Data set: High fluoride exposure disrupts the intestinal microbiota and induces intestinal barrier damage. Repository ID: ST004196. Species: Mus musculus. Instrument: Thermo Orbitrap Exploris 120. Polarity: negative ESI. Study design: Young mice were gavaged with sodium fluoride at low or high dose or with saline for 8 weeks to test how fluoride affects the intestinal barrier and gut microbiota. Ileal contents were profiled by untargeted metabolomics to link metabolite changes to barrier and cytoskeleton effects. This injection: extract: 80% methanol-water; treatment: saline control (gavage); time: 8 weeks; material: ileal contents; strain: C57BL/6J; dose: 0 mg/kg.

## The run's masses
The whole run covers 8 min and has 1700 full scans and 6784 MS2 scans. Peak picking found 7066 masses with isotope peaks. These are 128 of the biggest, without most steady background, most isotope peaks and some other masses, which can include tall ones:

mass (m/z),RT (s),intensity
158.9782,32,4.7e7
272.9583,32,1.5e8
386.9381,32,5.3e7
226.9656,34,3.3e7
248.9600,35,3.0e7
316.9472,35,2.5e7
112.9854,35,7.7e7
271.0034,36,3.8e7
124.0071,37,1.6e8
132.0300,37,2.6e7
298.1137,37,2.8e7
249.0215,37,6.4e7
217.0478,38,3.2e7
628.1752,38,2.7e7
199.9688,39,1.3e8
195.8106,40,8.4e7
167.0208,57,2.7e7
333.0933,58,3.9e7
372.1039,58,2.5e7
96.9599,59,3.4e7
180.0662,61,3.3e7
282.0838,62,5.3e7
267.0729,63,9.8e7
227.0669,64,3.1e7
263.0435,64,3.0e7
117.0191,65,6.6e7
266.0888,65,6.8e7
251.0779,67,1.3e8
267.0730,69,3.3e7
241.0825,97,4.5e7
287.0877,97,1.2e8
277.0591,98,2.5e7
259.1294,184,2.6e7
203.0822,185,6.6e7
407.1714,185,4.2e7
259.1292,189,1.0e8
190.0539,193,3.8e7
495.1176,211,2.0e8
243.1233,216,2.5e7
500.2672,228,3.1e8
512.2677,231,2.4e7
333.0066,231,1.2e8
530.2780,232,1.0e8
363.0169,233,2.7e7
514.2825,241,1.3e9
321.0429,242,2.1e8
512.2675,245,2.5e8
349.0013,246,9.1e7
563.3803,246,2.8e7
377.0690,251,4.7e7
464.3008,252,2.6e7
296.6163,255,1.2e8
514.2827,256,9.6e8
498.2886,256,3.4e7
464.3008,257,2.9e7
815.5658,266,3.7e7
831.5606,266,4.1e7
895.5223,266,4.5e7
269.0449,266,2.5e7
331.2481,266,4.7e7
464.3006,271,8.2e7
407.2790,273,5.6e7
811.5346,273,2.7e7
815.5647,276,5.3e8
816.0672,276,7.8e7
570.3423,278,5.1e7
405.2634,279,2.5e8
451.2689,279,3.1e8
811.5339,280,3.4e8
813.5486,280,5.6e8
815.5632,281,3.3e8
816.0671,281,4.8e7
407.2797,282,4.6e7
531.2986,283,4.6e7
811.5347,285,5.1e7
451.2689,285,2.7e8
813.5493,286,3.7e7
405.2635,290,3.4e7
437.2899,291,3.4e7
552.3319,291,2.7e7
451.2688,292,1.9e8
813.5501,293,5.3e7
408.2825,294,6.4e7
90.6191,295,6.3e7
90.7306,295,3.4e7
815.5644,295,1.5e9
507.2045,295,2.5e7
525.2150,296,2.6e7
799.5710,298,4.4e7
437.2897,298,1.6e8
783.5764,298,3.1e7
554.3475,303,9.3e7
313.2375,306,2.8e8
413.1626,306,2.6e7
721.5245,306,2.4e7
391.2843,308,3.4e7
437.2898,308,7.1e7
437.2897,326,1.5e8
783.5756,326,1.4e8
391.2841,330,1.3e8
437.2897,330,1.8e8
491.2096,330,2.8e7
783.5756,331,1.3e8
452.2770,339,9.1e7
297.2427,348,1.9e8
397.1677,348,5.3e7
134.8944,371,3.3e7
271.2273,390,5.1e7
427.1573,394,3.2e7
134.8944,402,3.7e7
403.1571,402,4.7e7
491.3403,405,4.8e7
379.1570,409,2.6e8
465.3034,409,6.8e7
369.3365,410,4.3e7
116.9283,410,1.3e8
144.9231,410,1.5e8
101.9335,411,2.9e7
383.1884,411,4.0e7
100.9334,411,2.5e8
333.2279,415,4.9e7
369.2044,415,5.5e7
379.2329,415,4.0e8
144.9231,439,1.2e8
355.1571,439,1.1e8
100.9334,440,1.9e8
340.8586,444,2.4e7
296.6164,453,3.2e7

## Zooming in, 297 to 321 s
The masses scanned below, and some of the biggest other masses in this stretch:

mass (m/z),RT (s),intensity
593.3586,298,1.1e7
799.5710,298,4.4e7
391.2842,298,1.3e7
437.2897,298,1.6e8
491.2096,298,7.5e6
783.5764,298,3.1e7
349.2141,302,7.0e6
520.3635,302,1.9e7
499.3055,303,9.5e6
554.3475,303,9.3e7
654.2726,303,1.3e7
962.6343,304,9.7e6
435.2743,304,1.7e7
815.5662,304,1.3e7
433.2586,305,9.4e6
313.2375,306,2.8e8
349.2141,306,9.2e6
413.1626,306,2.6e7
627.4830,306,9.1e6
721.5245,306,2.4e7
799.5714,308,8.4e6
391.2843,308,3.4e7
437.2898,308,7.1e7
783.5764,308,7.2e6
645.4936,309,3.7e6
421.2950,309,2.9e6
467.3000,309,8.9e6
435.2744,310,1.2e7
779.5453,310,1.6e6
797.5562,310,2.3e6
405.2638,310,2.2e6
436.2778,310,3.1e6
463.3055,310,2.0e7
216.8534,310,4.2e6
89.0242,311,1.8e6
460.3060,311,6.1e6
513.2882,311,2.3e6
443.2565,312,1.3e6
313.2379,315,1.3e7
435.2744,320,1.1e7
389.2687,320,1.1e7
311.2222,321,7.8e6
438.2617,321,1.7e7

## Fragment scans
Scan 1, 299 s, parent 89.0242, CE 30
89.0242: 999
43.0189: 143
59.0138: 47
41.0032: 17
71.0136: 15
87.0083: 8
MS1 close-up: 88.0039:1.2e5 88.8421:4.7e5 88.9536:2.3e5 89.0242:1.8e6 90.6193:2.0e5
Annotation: Ion formula C3H5O3-; adduct and structure open. Estimated probability 1.00.
Assigned peaks:
  m/z 41.0032 C2HO- loss of CH4O2
  m/z 43.0189 C2H3O- loss of CH2O2
  m/z 59.0138 C2H3O2- loss of CH2O
  m/z 71.0136 C3H3O2- loss of H2O
  m/z 89.0242 C3H5O3- (precursor)

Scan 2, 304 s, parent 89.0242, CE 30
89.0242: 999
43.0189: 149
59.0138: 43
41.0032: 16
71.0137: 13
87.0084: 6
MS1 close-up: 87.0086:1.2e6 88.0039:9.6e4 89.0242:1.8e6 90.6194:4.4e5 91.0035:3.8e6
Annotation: Ion formula C3H5O3-; adduct and structure open. Estimated probability 1.00.
Assigned peaks:
  m/z 41.0032 C2HO- loss of CH4O2
  m/z 43.0189 C2H3O- loss of CH2O2
  m/z 59.0138 C2H3O2- loss of CH2O
  m/z 71.0137 C3H3O2- loss of H2O
  m/z 89.0242 C3H5O3- (precursor)

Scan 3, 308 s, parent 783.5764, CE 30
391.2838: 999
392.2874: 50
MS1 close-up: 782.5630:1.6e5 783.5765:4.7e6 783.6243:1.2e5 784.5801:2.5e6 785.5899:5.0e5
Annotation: Ion formula C48H79O8-; adduct and structure open. Estimated probability 0.98. Likely class: Steroids and steroid derivatives.
Assigned peaks:
  m/z 391.2838 C24H39O4-

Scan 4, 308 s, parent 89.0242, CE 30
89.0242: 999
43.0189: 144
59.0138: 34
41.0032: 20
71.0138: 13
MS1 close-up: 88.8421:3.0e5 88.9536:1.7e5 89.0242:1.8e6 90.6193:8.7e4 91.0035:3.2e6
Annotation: Ion formula C3H5O3-; adduct and structure open. Possibly formed in the source. Estimated probability 1.00.
Assigned peaks:
  m/z 41.0032 C2HO- loss of CH4O2
  m/z 43.0189 C2H3O- loss of CH2O2
  m/z 59.0138 C2H3O2- loss of CH2O
  m/z 71.0138 C3H3O2- loss of H2O
  m/z 89.0242 C3H5O3- (precursor)

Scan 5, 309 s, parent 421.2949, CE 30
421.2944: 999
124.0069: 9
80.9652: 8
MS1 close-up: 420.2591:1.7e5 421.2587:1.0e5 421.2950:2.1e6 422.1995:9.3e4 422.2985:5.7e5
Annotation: Best ion formula, uncertain: C25H41O5-. Another ion of the same compound would help confirm this.

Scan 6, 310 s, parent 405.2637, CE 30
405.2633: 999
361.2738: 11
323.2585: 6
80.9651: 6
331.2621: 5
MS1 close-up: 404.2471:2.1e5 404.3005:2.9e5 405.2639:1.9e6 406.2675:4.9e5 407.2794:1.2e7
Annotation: Ion C24H37O5-, likely [M-H]- of C24H38O5; structure open. Estimated probability 0.78.
Chance of each structure for C24H38O5 [M-H]-:
  3-Dehydrocholic acid, CC(CCC(=O)O)C1CCC2C3C(O)CC4CC(=O)CCC4(C)C3CC(O)C12C (0.30)
  other (0.70)
Assigned peaks:
  m/z 323.2585 C20H35O3- loss of C4H2O2
  m/z 361.2738 C23H37O3- loss of CO2
  m/z 405.2633 C24H37O5- (precursor)

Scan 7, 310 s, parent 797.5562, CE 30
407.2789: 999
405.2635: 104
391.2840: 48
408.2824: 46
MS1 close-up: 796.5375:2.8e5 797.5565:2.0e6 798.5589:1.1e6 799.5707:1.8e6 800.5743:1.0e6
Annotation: Ion C48H77O9-, likely [M-H]- of C48H78O9; structure open. Estimated probability 0.83. Likely class: Steroids and steroid derivatives.
Assigned peaks:
  m/z 391.2840 C24H39O4-
  m/z 405.2635 C24H37O5-
  m/z 407.2789 C24H39O5-

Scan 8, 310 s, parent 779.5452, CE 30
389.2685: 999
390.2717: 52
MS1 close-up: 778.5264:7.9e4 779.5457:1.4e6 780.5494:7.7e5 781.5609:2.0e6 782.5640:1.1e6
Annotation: Ion formula C48H75O8-; adduct and structure open. Estimated probability 0.97. Likely class: Steroids and steroid derivatives.
Assigned peaks:
  m/z 389.2685 C24H37O4-

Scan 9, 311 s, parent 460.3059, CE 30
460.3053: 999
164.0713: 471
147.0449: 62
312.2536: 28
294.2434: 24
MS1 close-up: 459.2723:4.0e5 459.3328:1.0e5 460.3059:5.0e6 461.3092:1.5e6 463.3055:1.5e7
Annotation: Ion C27H42NO5-, likely [M-H]- of C27H43NO5; structure open. Estimated probability 0.99. Likely class: Carboxylic acids and derivatives.
Chance of each structure for C27H43NO5 [M-H]-:
  O=C(CCCCCCCC1OC1CCCCCCCCO)NC(Cc1ccccc1)C(=O)O (in silico) (0.17)
  other (0.83)
Assigned peaks:
  m/z 147.0449 C9H7O2-
  m/z 164.0713 C9H10NO2-
  m/z 294.2434 C18H32NO2-
  m/z 312.2536 C18H34NO3-
  m/z 460.3053 C27H42NO5- (precursor)

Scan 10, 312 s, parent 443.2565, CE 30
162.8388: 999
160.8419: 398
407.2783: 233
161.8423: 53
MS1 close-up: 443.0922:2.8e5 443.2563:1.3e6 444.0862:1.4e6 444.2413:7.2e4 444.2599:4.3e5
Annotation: Ion formula C24H40ClO5-; adduct and structure open. Some main peaks are unassigned, so the spectrum may be mixed.

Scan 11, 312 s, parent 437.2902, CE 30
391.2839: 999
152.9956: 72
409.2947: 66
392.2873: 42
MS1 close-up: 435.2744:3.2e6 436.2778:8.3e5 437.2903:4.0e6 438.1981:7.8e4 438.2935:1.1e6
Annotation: Ion formula C25H41O6-; adduct and structure open. Estimated probability 1.00.
Assigned peaks:
  m/z 391.2839 C24H39O4- loss of CH2O2
  m/z 409.2947 C24H41O5- loss of CO

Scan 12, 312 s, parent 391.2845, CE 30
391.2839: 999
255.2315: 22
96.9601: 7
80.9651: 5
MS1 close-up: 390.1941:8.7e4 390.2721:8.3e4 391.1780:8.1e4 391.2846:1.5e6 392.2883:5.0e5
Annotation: Elutes with scan 11, and together they fit one molecule, C24H40O4, as [M+HCOO]- there and [M-H]- here. The ion is then C24H39O4-.
Assigned peaks:
  m/z 255.2315 C16H31O2-
  m/z 391.2839 C24H39O4- (precursor)

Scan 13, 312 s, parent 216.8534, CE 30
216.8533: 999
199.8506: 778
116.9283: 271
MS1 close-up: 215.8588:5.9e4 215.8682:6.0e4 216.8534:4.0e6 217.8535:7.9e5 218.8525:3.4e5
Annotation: Likely inorganic or metal-containing ion. Estimated probability 0.80.

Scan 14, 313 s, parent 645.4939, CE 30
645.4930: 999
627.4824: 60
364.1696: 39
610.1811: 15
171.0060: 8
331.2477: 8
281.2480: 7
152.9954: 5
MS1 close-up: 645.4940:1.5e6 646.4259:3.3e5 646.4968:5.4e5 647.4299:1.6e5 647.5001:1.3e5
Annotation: Ion C36H69O9-, likely [M-H]- of C36H70O9; structure open. This scan alone may not settle the call. Estimated probability 0.72.
Chance of each structure for C36H70O9 [M-H]-:
  O=C(O)CCCCCCCC(O)C(O)CCCCCCCCOC(=O)CCCCCCCC(O)C(O)CCCCCCCCO (0.17)
  O=C(O)CCCCCCCC(OC(CCCCCCCC(=O)O)C(O)CCCCCCCCO)C(O)CCCCCCCCO (in silico) (0.03)
  other (0.80)
Assigned peaks:
  m/z 281.2480 C18H33O2-
  m/z 331.2477 C18H35O5-
  m/z 627.4824 C36H67O8- loss of H2O
  m/z 645.4930 C36H69O9- (precursor)

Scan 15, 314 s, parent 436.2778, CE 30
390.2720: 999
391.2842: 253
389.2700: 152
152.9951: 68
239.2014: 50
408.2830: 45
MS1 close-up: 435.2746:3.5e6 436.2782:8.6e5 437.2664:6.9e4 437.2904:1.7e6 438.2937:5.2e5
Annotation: Ion formula C25H39O6-; adduct and structure open. What was isolated is the M+1 isotope of that ion.

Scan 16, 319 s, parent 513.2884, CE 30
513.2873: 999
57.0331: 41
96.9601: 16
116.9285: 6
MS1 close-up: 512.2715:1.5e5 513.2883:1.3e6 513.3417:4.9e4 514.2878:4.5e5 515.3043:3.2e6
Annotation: Best ion formula, uncertain: C27H45O7S-.

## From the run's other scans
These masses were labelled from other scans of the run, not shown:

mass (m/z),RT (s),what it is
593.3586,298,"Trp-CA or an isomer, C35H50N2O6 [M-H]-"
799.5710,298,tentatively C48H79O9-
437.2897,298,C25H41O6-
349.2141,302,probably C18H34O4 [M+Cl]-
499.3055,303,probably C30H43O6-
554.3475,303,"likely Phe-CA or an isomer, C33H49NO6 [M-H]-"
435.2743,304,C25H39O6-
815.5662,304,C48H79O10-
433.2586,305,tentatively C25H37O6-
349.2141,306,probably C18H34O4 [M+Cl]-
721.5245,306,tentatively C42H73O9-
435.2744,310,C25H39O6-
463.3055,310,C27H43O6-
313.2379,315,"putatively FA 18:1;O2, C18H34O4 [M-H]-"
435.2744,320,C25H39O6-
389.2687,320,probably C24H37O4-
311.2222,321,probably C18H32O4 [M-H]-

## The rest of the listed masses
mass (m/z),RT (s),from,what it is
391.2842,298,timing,probably [M-H]- of the molecule that gives 437.2897 (C24H40O4)
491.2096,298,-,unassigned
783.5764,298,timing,probably [2M-H]- of the molecule that gives 437.2897 (C24H40O4)
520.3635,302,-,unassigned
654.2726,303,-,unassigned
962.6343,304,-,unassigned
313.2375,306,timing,probably [M-H]- of the molecule that gives 349.2141 (C18H34O4)
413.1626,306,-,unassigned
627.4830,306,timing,probably [2M-H]- of the molecule that gives 349.2141 (C18H34O4)
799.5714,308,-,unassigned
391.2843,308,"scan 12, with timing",probably [M-H]- of the molecule that gives 437.2898 (C24H40O4)
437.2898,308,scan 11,"C25H41O6-, which with 391.2843 and 783.5764 fits [M+HCOO]- of C24H40O4"
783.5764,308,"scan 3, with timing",probably [2M-H]- of the molecule that gives 437.2898 (C24H40O4)
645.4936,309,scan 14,probably C36H70O9 [M-H]-
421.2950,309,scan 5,tentatively C25H41O5-
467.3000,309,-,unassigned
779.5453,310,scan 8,C48H75O8-
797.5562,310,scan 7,probably C48H78O9 [M-H]-
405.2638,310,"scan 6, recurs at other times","probably C24H38O5 [M-H]- (perhaps background, or a peak's tail)"
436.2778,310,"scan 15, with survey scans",probably an isotope peak of 435.2744
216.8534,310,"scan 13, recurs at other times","probably an inorganic or metal-containing ion (perhaps background, or a peak's tail)"
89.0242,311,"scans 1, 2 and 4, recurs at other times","C3H5O3- (perhaps background, or a peak's tail)"
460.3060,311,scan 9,probably C27H43NO5 [M-H]-
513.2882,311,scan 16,tentatively C27H45O7S-
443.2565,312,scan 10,probably C24H40ClO5- (the spectrum may be mixed)
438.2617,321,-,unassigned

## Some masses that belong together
- At 298 s, 3 masses probably come from one molecule, C24H40O4: 437.2897 [M+HCOO]-, 391.2842 [M-H]- and 783.5764 [2M-H]-.
- At 306 s, 3 masses probably come from one molecule, C18H34O4: 349.2141 [M+Cl]-, 313.2375 [M-H]- and 627.4830 [2M-H]-.
- At 308 s, 3 masses probably come from one molecule, C24H40O4: 437.2898 [M+HCOO]-, 391.2843 [M-H]- and 783.5764 [2M-H]-.